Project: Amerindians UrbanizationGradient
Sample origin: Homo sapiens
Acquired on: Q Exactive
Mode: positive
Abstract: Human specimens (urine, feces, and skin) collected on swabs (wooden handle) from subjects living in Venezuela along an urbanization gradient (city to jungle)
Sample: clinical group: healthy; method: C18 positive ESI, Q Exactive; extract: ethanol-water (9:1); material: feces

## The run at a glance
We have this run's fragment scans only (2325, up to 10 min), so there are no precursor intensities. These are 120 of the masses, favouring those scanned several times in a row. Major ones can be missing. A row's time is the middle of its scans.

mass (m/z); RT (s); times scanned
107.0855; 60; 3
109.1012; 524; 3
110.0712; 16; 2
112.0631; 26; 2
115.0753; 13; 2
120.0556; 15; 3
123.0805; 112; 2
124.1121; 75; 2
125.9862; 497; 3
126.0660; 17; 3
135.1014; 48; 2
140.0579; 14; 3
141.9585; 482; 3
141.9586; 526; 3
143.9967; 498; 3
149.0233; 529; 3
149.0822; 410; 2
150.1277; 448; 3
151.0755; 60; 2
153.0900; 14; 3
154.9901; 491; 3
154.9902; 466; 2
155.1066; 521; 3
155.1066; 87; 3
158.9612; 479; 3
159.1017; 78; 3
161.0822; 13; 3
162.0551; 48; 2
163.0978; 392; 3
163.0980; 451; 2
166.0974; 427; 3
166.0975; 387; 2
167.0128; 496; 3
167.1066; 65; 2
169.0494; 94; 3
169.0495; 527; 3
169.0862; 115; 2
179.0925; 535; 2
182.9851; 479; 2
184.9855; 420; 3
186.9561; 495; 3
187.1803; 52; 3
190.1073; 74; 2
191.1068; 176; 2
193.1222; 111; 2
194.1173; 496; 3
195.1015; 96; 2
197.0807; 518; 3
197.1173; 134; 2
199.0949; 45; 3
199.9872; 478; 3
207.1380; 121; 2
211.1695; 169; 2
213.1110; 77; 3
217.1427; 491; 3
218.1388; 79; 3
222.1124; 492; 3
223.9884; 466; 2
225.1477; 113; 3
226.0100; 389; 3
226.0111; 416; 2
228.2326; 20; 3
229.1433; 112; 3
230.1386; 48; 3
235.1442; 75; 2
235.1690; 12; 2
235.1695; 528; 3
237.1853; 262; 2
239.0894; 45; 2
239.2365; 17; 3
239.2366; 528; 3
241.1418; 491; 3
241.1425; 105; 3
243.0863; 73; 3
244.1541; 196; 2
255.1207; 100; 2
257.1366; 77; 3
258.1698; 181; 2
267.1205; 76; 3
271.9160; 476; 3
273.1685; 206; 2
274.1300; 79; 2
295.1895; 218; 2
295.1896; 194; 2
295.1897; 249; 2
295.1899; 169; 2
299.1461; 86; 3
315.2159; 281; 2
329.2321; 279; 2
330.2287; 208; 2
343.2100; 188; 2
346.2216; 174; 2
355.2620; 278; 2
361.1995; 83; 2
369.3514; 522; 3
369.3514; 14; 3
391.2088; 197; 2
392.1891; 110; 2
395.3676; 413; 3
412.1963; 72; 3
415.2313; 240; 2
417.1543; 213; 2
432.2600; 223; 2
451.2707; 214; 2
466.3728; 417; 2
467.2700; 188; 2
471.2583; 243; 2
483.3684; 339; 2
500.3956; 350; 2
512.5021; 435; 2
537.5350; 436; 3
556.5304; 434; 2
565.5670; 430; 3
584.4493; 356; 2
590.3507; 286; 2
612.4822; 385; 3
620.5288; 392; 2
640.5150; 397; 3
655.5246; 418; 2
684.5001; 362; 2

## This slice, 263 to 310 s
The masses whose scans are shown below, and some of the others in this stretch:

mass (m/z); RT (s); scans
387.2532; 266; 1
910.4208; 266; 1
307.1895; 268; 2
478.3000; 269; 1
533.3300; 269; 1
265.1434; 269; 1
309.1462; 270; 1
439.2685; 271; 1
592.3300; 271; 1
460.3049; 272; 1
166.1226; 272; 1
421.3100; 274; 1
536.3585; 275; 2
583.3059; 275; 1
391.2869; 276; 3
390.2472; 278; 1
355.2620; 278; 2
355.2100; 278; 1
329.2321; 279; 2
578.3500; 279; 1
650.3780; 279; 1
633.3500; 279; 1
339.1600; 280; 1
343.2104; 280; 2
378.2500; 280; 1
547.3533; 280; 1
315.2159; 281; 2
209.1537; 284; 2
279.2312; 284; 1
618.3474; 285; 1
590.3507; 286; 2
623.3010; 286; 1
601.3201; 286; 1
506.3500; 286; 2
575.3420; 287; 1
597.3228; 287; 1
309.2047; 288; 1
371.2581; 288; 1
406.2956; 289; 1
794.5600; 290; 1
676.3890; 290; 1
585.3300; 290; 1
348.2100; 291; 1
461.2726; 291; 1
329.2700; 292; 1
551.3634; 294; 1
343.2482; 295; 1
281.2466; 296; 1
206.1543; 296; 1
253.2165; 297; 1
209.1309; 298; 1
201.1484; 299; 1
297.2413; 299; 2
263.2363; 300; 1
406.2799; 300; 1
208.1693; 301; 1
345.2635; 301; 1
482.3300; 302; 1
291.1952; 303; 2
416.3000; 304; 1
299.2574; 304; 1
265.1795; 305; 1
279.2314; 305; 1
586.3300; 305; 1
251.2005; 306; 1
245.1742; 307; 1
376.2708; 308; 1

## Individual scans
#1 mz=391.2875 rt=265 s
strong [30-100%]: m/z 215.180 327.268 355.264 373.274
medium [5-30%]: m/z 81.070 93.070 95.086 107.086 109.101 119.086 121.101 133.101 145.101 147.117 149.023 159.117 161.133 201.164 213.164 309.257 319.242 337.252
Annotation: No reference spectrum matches. No confident formula. Fragments with one fitting formula: 161.133 C12H17+, 159.117 C12H15+, 147.117 C11H15+, 145.101 C11H13+, 119.086 C9H11+, 109.101 C8H13+, 107.086 C8H11+, 95.086 C7H11+, 93.070 C7H9+, 81.070 C6H9+.

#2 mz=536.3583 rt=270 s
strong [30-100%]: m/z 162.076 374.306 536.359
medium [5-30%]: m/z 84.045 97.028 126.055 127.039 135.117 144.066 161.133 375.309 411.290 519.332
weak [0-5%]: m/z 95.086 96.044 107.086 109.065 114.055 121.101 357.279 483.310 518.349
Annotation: Formula C30H49NO7 ([M+H]+), rings plus double bonds: 7. No structure assigned.
Peak assignments: m/z 536.359 C30H50NO7+ (precursor); m/z 519.332 C30H47O7+ (NH3 lost); m/z 518.349 C30H48NO6+ (H2O lost); m/z 483.310 C30H43O5+ (2 H2O + NH3 lost); m/z 411.290 C27H39O3+; m/z 374.306 C24H40NO2+; m/z 357.279 C24H37O2+; m/z 162.076 C6H12NO4+; m/z 161.133 C12H17+; m/z 144.066 C6H10NO3+; m/z 135.117 C10H15+; m/z 127.039 C6H7O3+; m/z 126.055 C6H8NO2+; m/z 114.055 C5H8NO2+; m/z 109.065 C7H9O+; m/z 107.086 C8H11+; m/z 97.028 C5H5O2+; m/z 96.044 C5H6NO+; m/z 84.045 C4H6NO+

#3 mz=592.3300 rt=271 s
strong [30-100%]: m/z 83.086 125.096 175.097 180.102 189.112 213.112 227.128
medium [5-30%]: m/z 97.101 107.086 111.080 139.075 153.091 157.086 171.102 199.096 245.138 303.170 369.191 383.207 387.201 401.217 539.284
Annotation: The ion is C28H50NO12+. Class: Glycerolipids.
Peak assignments: m/z 539.284 C28H43O10+ (2 H2O + NH3 lost); m/z 401.217 C20H33O8+; m/z 387.201 C19H31O8+; m/z 383.207 C20H31O7+; m/z 369.191 C19H29O7+; m/z 245.138 C12H21O5+; m/z 227.128 C12H19O4+; m/z 213.112 C11H17O4+; m/z 199.096 C10H15O4+; m/z 189.112 C9H17O4+; m/z 180.102 C10H14NO2+; m/z 175.097 C8H15O4+; m/z 171.102 C9H15O3+; m/z 157.086 C8H13O3+; m/z 153.091 C9H13O2+; m/z 139.075 C8H11O2+; m/z 111.080 C7H11O+; m/z 107.086 C8H11+; m/z 97.101 C7H13+; m/z 83.086 C6H11+

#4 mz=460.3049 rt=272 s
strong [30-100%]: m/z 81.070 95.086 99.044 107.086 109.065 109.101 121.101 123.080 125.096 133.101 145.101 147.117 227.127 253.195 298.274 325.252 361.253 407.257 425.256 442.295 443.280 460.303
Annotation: The ion is C27H42NO5+.
Peak assignments: m/z 460.303 C27H42NO5+ (precursor); m/z 443.280 C27H39O5+ (NH3 lost); m/z 442.295 C27H40NO4+ (H2O lost); m/z 407.257 C27H35O3+ (2 H2O + NH3 lost); m/z 361.253 C26H33O+; m/z 325.252 C23H33O+; m/z 298.274 C18H36NO2+; m/z 253.195 C19H25+; m/z 227.127 C12H19O4+; m/z 147.117 C11H15+; m/z 145.101 C11H13+; m/z 109.101 C8H13+; m/z 109.065 C7H9O+; m/z 107.086 C8H11+; m/z 99.044 C5H7O2+; m/z 95.086 C7H11+; m/z 81.070 C6H9+

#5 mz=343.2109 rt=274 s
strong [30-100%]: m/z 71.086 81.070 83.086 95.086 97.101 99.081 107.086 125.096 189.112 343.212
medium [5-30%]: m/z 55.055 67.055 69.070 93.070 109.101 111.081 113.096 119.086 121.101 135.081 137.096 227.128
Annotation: The ion is C18H31O6+. A better scan would help confirm this.
Peak assignments: m/z 343.212 C18H31O6+ (precursor); m/z 227.128 C12H19O4+; m/z 189.112 C9H17O4+; m/z 137.096 C9H13O+; m/z 119.086 C9H11+; m/z 113.096 C7H13O+; m/z 111.081 C7H11O+; m/z 109.101 C8H13+; m/z 107.086 C8H11+; m/z 99.081 C6H11O+; m/z 97.101 C7H13+; m/z 95.086 C7H11+; m/z 93.070 C7H9+; m/z 83.086 C6H11+; m/z 81.070 C6H9+; m/z 71.086 C5H11+; m/z 69.070 C5H9+; m/z 67.055 C5H7+; m/z 55.055 C4H7+

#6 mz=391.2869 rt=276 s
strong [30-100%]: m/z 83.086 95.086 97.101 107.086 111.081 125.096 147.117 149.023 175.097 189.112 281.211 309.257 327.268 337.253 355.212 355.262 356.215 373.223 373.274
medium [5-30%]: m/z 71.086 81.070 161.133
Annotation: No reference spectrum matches. No confident formula. Fragments with one fitting formula: 161.133 C12H17+, 147.117 C11H15+, 107.086 C8H11+, 97.101 C7H13+, 95.086 C7H11+, 83.086 C6H11+, 81.070 C6H9+, 71.086 C5H11+.

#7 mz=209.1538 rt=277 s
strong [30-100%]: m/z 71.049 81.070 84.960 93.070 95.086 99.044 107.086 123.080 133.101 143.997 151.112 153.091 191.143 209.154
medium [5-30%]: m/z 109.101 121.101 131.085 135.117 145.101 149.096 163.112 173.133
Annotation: Ion C13H21O2+, likely [M+H]+ of C13H20O2; structure open.
Peak assignments: m/z 209.154 C13H21O2+ (precursor); m/z 191.143 C13H19O+ (H2O lost); m/z 173.133 C13H17+ (2 H2O lost); m/z 163.112 C11H15O+ (C2H6O lost); m/z 153.091 C9H13O2+ (C4H8 lost); m/z 151.112 C10H15O+ (C3H6O lost); m/z 145.101 C11H13+; m/z 135.117 C10H15+ (C3H6O2 lost); m/z 131.085 C10H11+; m/z 109.101 C8H13+; m/z 107.086 C8H11+; m/z 99.044 C5H7O2+; m/z 95.086 C7H11+; m/z 93.070 C7H9+; m/z 81.070 C6H9+; m/z 71.049 C4H7O+
Ranked candidates for C13H20O2 [M+H]+: CC(=O)C=CC12OC1(C)CCCC2(C)C 10%; CC(=O)C=CC1C(C)=CC(O)CC1(C)C 6%; none of these 84%

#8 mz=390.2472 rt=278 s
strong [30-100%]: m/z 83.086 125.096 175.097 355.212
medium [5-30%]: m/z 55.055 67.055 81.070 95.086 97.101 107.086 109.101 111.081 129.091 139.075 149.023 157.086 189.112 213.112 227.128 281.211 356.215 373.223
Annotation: Tentative composition C19H36NO7+.
Peak assignments: m/z 373.223 C19H33O7+ (NH3 lost); m/z 355.212 C19H31O6+ (H2O + NH3 lost); m/z 281.211 C17H29O3+; m/z 227.128 C12H19O4+; m/z 213.112 C11H17O4+; m/z 189.112 C9H17O4+; m/z 175.097 C8H15O4+; m/z 157.086 C8H13O3+; m/z 149.023 C8H5O3+; m/z 139.075 C8H11O2+; m/z 129.091 C7H13O2+; m/z 111.081 C7H11O+; m/z 109.101 C8H13+; m/z 107.086 C8H11+; m/z 97.101 C7H13+; m/z 95.086 C7H11+; m/z 83.086 C6H11+; m/z 81.070 C6H9+; m/z 67.055 C5H7+; m/z 55.055 C4H7+

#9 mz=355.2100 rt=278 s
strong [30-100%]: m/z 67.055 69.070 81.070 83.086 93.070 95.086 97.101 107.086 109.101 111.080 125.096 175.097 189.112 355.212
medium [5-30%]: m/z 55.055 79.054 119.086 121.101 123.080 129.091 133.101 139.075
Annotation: Tentative composition C19H31O6+.
Peak assignments: m/z 355.212 C19H31O6+ (precursor); m/z 189.112 C9H17O4+; m/z 175.097 C8H15O4+; m/z 139.075 C8H11O2+; m/z 129.091 C7H13O2+; m/z 119.086 C9H11+; m/z 111.080 C7H11O+; m/z 109.101 C8H13+; m/z 107.086 C8H11+; m/z 97.101 C7H13+; m/z 95.086 C7H11+; m/z 93.070 C7H9+; m/z 83.086 C6H11+; m/z 81.070 C6H9+; m/z 79.054 C6H7+; m/z 69.070 C5H9+; m/z 67.055 C5H7+; m/z 55.055 C4H7+

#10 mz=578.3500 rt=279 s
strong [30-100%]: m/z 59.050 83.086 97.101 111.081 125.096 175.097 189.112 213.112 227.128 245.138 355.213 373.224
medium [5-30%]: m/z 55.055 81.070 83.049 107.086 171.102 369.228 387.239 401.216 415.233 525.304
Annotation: Tentative composition C28H52NO11+.
Peak assignments: m/z 525.304 C28H45O9+ (2 H2O + NH3 lost); m/z 415.233 C21H35O8+; m/z 401.216 C20H33O8+; m/z 387.239 C20H35O7+; m/z 373.224 C19H33O7+; m/z 369.228 C20H33O6+; m/z 355.213 C19H31O6+; m/z 245.138 C12H21O5+; m/z 227.128 C12H19O4+; m/z 213.112 C11H17O4+; m/z 189.112 C9H17O4+; m/z 175.097 C8H15O4+; m/z 171.102 C9H15O3+; m/z 111.081 C7H11O+; m/z 107.086 C8H11+; m/z 97.101 C7H13+; m/z 83.086 C6H11+; m/z 83.049 C5H7O+; m/z 81.070 C6H9+; m/z 59.050 C3H7O+; m/z 55.055 C4H7+

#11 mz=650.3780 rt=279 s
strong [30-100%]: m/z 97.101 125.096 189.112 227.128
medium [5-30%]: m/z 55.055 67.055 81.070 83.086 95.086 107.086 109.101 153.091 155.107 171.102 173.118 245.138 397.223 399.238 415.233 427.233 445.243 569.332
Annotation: Tentative composition C31H56NO13+.
Peak assignments: m/z 569.332 C30H49O10+; m/z 445.243 C22H37O9+; m/z 427.233 C22H35O8+; m/z 415.233 C21H35O8+; m/z 399.238 C21H35O7+; m/z 397.223 C21H33O7+; m/z 245.138 C12H21O5+; m/z 227.128 C12H19O4+; m/z 189.112 C9H17O4+; m/z 173.118 C9H17O3+; m/z 171.102 C9H15O3+; m/z 155.107 C9H15O2+; m/z 153.091 C9H13O2+; m/z 109.101 C8H13+; m/z 107.086 C8H11+; m/z 97.101 C7H13+; m/z 95.086 C7H11+; m/z 83.086 C6H11+; m/z 81.070 C6H9+; m/z 67.055 C5H7+; m/z 55.055 C4H7+

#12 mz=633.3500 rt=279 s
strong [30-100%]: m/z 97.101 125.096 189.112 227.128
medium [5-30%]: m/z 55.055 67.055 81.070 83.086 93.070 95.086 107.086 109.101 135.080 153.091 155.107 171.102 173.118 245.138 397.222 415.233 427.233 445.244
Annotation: Tentative composition C31H53O13+. This ion alone may not settle the call.
Peak assignments: m/z 445.244 C22H37O9+; m/z 427.233 C22H35O8+; m/z 415.233 C21H35O8+; m/z 397.222 C21H33O7+; m/z 245.138 C12H21O5+; m/z 227.128 C12H19O4+; m/z 189.112 C9H17O4+; m/z 173.118 C9H17O3+; m/z 171.102 C9H15O3+; m/z 155.107 C9H15O2+; m/z 153.091 C9H13O2+; m/z 109.101 C8H13+; m/z 107.086 C8H11+; m/z 97.101 C7H13+; m/z 95.086 C7H11+; m/z 93.070 C7H9+; m/z 83.086 C6H11+; m/z 81.070 C6H9+; m/z 67.055 C5H7+; m/z 55.055 C4H7+

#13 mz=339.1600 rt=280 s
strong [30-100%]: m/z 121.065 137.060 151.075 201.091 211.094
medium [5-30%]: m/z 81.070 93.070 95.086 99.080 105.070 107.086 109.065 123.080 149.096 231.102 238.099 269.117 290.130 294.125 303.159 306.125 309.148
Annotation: Tentative composition C21H23O4+.
Peak assignments: m/z 309.148 C20H21O3+ (CH2O lost); m/z 306.125 C20H18O3+•; m/z 294.125 C19H18O3+•; m/z 290.130 C20H18O2+•; m/z 269.117 C17H17O3+ (C4H6O lost); m/z 238.099 C16H14O2+•; m/z 231.102 C14H15O3+; m/z 201.091 C13H13O2+; m/z 151.075 C9H11O2+; m/z 137.060 C8H9O2+; m/z 121.065 C8H9O+; m/z 109.065 C7H9O+; m/z 107.086 C8H11+; m/z 105.070 C8H9+; m/z 99.080 C6H11O+; m/z 95.086 C7H11+; m/z 93.070 C7H9+; m/z 81.070 C6H9+

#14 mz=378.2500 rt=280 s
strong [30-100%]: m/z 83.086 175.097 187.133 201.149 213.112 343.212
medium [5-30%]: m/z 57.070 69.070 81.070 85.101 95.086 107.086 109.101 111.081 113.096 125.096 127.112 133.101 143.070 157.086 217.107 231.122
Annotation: Tentative composition C18H36NO7+. A better scan would help confirm this.
Peak assignments: m/z 343.212 C18H31O6+ (H2O + NH3 lost); m/z 231.122 C11H19O5+; m/z 217.107 C10H17O5+; m/z 201.149 C11H21O3+; m/z 187.133 C10H19O3+; m/z 175.097 C8H15O4+; m/z 157.086 C8H13O3+; m/z 143.070 C7H11O3+; m/z 127.112 C8H15O+; m/z 113.096 C7H13O+; m/z 111.081 C7H11O+; m/z 109.101 C8H13+; m/z 107.086 C8H11+; m/z 95.086 C7H11+; m/z 85.101 C6H13+; m/z 83.086 C6H11+; m/z 81.070 C6H9+; m/z 69.070 C5H9+; m/z 57.070 C4H9+

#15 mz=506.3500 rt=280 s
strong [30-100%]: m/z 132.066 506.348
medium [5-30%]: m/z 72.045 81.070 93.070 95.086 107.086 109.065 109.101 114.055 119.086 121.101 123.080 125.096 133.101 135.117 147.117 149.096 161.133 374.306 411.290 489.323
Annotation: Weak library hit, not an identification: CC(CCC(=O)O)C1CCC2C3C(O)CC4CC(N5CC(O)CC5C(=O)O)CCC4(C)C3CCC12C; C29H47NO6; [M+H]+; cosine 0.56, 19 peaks. Ranked ion formulas (unconfirmed): C29H48NO6+ 0.73. Assuming C29H48NO6+: fragment formulas: 489.323 C29H45O6+, 411.290 C27H39O3+, 374.306 C24H40NO2+, 161.133 C12H17+, 147.117 C11H15+, 135.117 C10H15+, 132.066 C5H10NO3+, 119.086 C9H11+, 114.055 C5H8NO2+, 109.101 C8H13+, 109.065 C7H9O+, 107.086 C8H11+, 95.086 C7H11+, 93.070 C7H9+, 81.070 C6H9+, 72.045 C3H6NO+.

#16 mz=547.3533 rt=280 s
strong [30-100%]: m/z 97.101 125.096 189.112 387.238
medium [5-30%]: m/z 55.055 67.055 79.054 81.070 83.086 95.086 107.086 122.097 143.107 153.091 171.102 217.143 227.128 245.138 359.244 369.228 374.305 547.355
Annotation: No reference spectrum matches. Ranked ion formulas (unconfirmed): C27H52N2O7P+ 0.18. Fragments with one fitting formula: 171.102 C9H15O3+, 122.097 C8H12N+, 107.086 C8H11+, 97.101 C7H13+, 95.086 C7H11+, 83.086 C6H11+, 81.070 C6H9+, 79.054 C6H7+, 67.055 C5H7+, 55.055 C4H7+.

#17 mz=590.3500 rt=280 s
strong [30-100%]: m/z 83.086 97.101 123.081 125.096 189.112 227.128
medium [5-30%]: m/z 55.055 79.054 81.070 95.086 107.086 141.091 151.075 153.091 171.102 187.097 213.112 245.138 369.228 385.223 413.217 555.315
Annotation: Tentative composition C29H52NO11+.
Peak assignments: m/z 555.315 C29H47O10+ (H2O + NH3 lost); m/z 413.217 C21H33O8+; m/z 385.223 C20H33O7+; m/z 369.228 C20H33O6+; m/z 245.138 C12H21O5+; m/z 227.128 C12H19O4+; m/z 213.112 C11H17O4+; m/z 189.112 C9H17O4+; m/z 187.097 C9H15O4+; m/z 171.102 C9H15O3+; m/z 153.091 C9H13O2+; m/z 151.075 C9H11O2+; m/z 141.091 C8H13O2+; m/z 107.086 C8H11+; m/z 97.101 C7H13+; m/z 95.086 C7H11+; m/z 83.086 C6H11+; m/z 81.070 C6H9+; m/z 79.054 C6H7+; m/z 55.055 C4H7+

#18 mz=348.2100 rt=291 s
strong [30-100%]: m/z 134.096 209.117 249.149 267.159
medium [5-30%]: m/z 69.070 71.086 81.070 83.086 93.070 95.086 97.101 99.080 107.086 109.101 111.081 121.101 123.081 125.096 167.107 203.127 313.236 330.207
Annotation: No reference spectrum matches. No confident formula. Fragments with one fitting formula: 134.096 C9H12N+, 111.081 C7H11O+, 109.101 C8H13+, 107.086 C8H11+, 97.101 C7H13+, 95.086 C7H11+, 93.070 C7H9+, 83.086 C6H11+, 81.070 C6H9+, 71.086 C5H11+, 69.070 C5H9+.

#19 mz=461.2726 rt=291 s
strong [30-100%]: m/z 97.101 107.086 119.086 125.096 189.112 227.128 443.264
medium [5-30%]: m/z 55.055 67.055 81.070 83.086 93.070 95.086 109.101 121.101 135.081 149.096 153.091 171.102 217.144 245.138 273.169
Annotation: Ion C23H41O9+, likely [M+H]+ of C23H40O9; structure open.
Peak assignments: m/z 443.264 C23H39O8+ (H2O lost); m/z 273.169 C14H25O5+; m/z 245.138 C12H21O5+; m/z 227.128 C12H19O4+; m/z 217.144 C11H21O4+; m/z 189.112 C9H17O4+; m/z 171.102 C9H15O3+; m/z 153.091 C9H13O2+; m/z 119.086 C9H11+; m/z 109.101 C8H13+; m/z 107.086 C8H11+; m/z 97.101 C7H13+; m/z 95.086 C7H11+; m/z 93.070 C7H9+; m/z 83.086 C6H11+; m/z 81.070 C6H9+; m/z 67.055 C5H7+; m/z 55.055 C4H7+

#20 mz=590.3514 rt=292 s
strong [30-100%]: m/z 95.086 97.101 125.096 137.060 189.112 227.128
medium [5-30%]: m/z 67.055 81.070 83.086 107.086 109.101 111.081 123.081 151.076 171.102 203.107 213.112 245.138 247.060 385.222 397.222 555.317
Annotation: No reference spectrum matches. Ranked ion formulas (unconfirmed): C29H52NO11+ 0.24. Losses from the precursor: H2O + NH3 to 555.317. Fragments with one fitting formula: 111.081 C7H11O+, 109.101 C8H13+, 107.086 C8H11+, 97.101 C7H13+, 95.086 C7H11+, 83.086 C6H11+, 81.070 C6H9+, 67.055 C5H7+.

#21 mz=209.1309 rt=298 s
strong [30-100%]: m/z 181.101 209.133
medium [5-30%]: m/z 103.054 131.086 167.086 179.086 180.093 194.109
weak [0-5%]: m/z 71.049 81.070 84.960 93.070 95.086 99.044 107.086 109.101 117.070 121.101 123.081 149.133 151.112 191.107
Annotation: The ion is C16H17+.
Peak assignments: m/z 209.133 C16H17+ (precursor); m/z 194.109 C15H14+•; m/z 181.101 C14H13+ (C2H4 lost); m/z 180.093 C14H12+•; m/z 179.086 C14H11+ (C2H6 lost); m/z 167.086 C13H11+ (C3H6 lost); m/z 131.086 C10H11+ (C6H6 lost); m/z 117.070 C9H9+ (C7H8 lost); m/z 109.101 C8H13+; m/z 107.086 C8H11+; m/z 103.054 C8H7+; m/z 95.086 C7H11+; m/z 93.070 C7H9+; m/z 81.070 C6H9+

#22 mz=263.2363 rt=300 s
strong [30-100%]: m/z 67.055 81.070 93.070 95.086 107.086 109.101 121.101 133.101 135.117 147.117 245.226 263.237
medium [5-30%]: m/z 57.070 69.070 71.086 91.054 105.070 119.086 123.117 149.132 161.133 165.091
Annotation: The ion is C18H31O+.
Peak assignments: m/z 263.237 C18H31O+ (precursor); m/z 245.226 C18H29+ (H2O lost); m/z 161.133 C12H17+; m/z 149.132 C11H17+; m/z 147.117 C11H15+; m/z 135.117 C10H15+; m/z 123.117 C9H15+; m/z 119.086 C9H11+; m/z 109.101 C8H13+; m/z 107.086 C8H11+; m/z 105.070 C8H9+; m/z 95.086 C7H11+; m/z 93.070 C7H9+; m/z 91.054 C7H7+; m/z 81.070 C6H9+; m/z 71.086 C5H11+; m/z 69.070 C5H9+; m/z 67.055 C5H7+; m/z 57.070 C4H9+

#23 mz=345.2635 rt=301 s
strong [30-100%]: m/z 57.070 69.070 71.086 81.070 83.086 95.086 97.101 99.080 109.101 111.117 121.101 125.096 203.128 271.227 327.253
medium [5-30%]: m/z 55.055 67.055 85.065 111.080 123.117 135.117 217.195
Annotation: Ion C19H37O5+, likely [M+H]+ of C19H36O5; structure open.
Peak assignments: m/z 327.253 C19H35O4+ (H2O lost); m/z 271.227 C16H31O3+ (C3H6O2 lost); m/z 217.195 C16H25+; m/z 203.128 C10H19O4+; m/z 135.117 C10H15+; m/z 123.117 C9H15+; m/z 111.117 C8H15+; m/z 111.080 C7H11O+; m/z 109.101 C8H13+; m/z 99.080 C6H11O+; m/z 97.101 C7H13+; m/z 95.086 C7H11+; m/z 85.065 C5H9O+; m/z 83.086 C6H11+; m/z 81.070 C6H9+; m/z 71.086 C5H11+; m/z 69.070 C5H9+; m/z 67.055 C5H7+; m/z 57.070 C4H9+; m/z 55.055 C4H7+

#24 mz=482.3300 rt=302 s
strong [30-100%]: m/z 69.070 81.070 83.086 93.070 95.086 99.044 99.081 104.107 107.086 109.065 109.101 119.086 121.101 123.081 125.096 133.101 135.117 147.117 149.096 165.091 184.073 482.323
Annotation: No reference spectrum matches. Ranked ion formulas (unconfirmed): C27H48NO4S+ 0.87. The first would be C27H47NO4S as [M+H]+. Assuming C27H48NO4S+: fragments: 165.091 C10H13O2+, 147.117 C11H15+, 135.117 C10H15+, 119.086 C9H11+, 109.101 C8H13+, 109.065 C7H9O+, 107.086 C8H11+, 104.107 C5H14NO+, 99.081 C6H11O+, 99.044 C5H7O2+, 95.086 C7H11+, 93.070 C7H9+, 83.086 C6H11+, 81.070 C6H9+, 69.070 C5H9+.

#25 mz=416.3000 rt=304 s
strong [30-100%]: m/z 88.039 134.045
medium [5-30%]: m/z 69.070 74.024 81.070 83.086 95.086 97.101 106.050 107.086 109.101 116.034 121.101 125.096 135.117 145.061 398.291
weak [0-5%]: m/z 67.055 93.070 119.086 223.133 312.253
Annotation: Ion C22H42NO6+, likely [M+H]+ of C22H41NO6; structure open. Class: Carboxylic acids and derivatives.
Peak assignments: m/z 398.291 C22H40NO5+ (H2O lost); m/z 223.133 C13H19O3+; m/z 135.117 C10H15+; m/z 134.045 C4H8NO4+; m/z 119.086 C9H11+; m/z 116.034 C4H6NO3+; m/z 109.101 C8H13+; m/z 107.086 C8H11+; m/z 106.050 C3H8NO3+; m/z 97.101 C7H13+; m/z 95.086 C7H11+; m/z 93.070 C7H9+; m/z 88.039 C3H6NO2+; m/z 83.086 C6H11+; m/z 81.070 C6H9+; m/z 74.024 C2H4NO2+; m/z 69.070 C5H9+; m/z 67.055 C5H7+
Ranked candidates for C22H41NO6 [M+H]+: 2-(12-hydroxyoctadecanoylamino)butanedioic acid, CCCCCCC(O)CCCCCCCCCCC(=O)NC(CC(=O)O)C(=O)O 46%; 3-hydroxyoctadecanoyl aspartic acid, CCCCCCCCCCCCCCCC(O)CC(=O)NC(CC(=O)O)C(=O)O (in silico) 3%; none of these 51%

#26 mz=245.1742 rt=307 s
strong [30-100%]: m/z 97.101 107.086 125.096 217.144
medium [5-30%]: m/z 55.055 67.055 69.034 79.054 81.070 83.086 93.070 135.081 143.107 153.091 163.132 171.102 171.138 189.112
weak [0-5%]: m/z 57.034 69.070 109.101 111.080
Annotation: [M+H]+, C13H24O4, CCOC(=O)CCCCCCCC(=O)OCC, Diethyl azelate [level 2].
Peak assignments: m/z 217.144 C11H21O4+ (C2H4 lost); m/z 171.138 C10H19O2+ (*CCCCCCCC(=O)OCC); m/z 171.102 C9H15O3+ (C4H10O lost); m/z 143.107 C8H15O2+ (*CCCCCC(=O)OCC); m/z 111.080 C7H11O+; m/z 109.101 C8H13+; m/z 107.086 C8H11+; m/z 97.101 C7H13+; m/z 93.070 C7H9+; m/z 83.086 C6H11+; m/z 81.070 C6H9+

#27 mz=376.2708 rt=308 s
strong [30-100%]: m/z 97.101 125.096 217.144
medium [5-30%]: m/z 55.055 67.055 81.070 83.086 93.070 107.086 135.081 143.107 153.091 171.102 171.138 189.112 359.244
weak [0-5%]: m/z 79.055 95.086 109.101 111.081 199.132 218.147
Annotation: Ion C19H38NO6+, likely [M+NH4]+ of C19H34O6; structure open.
Peak assignments: m/z 359.244 C19H35O6+ (NH3 lost); m/z 217.144 C11H21O4+; m/z 189.112 C9H17O4+; m/z 171.138 C10H19O2+; m/z 171.102 C9H15O3+; m/z 153.091 C9H13O2+; m/z 143.107 C8H15O2+; m/z 109.101 C8H13+; m/z 107.086 C8H11+; m/z 97.101 C7H13+; m/z 95.086 C7H11+; m/z 93.070 C7H9+; m/z 83.086 C6H11+; m/z 81.070 C6H9+; m/z 67.055 C5H7+; m/z 55.055 C4H7+
Ranked candidates for C19H34O6 [M+NH4]+: CCOC(=O)CCCCCCCC(=O)OCCCCCCCC(=O)O (in silico) 17%; CCOC(=O)CCCCCCCOC(=O)CCCCCCCC(=O)O (in silico) 3%; none of these 80%

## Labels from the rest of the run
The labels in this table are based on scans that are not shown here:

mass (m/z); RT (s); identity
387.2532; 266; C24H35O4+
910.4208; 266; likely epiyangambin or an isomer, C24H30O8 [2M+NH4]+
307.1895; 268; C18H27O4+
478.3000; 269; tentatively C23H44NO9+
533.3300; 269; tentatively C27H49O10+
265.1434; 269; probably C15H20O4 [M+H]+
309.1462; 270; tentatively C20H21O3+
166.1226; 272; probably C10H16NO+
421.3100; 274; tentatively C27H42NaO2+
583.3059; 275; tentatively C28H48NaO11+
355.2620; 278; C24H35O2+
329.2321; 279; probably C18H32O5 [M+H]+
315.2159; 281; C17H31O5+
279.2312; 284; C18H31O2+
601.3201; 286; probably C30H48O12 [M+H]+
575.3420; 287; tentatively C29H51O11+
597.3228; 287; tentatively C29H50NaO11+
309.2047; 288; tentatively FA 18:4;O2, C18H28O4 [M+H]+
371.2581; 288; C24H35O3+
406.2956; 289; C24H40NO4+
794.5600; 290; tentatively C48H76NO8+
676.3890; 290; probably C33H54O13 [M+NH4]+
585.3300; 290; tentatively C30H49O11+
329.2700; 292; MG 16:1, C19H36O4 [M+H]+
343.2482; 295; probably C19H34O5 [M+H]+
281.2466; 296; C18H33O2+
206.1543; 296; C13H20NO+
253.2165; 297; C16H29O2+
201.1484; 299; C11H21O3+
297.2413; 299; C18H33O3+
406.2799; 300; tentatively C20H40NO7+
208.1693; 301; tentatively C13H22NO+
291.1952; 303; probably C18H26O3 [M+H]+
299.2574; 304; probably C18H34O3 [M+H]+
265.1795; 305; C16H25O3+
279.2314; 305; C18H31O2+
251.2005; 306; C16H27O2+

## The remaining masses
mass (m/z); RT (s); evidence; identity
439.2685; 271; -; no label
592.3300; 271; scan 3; C28H50NO12+
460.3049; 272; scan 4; C27H42NO5+
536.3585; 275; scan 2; probably C30H49NO7 [M+H]+
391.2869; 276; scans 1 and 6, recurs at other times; no label (perhaps background, or a peak's tail)
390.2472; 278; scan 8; tentatively C19H36NO7+
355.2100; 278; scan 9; tentatively C19H31O6+
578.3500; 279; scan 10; tentatively C28H52NO11+
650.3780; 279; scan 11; tentatively C31H56NO13+
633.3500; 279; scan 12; tentatively C31H53O13+
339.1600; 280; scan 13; tentatively C21H23O4+
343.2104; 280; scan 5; probably C18H31O6+
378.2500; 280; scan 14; tentatively C18H36NO7+
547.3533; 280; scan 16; no label
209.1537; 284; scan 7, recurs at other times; probably C13H20O2 [M+H]+ (perhaps background, or a peak's tail)
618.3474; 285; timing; probably [M+NH4]+ of the molecule that gives 601.3201 (C30H48O12)
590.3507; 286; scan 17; tentatively C29H52NO11+
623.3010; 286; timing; probably [M+Na]+ of the molecule that gives 601.3201 (C30H48O12)
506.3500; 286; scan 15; no label
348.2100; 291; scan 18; no label
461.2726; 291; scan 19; probably C23H40O9 [M+H]+
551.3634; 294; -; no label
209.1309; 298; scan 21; C16H17+
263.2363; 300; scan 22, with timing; probably [M+H-2H2O]+ of the molecule that gives 299.2574 (C18H34O3)
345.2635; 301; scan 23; probably C19H36O5 [M+H]+
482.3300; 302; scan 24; no label
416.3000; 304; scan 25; probably C22H41NO6 [M+H]+
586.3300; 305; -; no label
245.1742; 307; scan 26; putatively Diethyl azelate, C13H24O4 [M+H]+, usually a lab contaminant
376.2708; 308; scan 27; probably C19H34O6 [M+NH4]+

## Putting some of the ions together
- At 286 s, 3 masses probably come from one molecule, C30H48O12: 601.3201 [M+H]+, 623.3010 [M+Na]+ and 618.3474 [M+NH4]+.
- At 304 s, 2 masses probably come from one molecule, C18H34O3: 299.2574 [M+H]+ and 263.2363 [M+H-2H2O]+.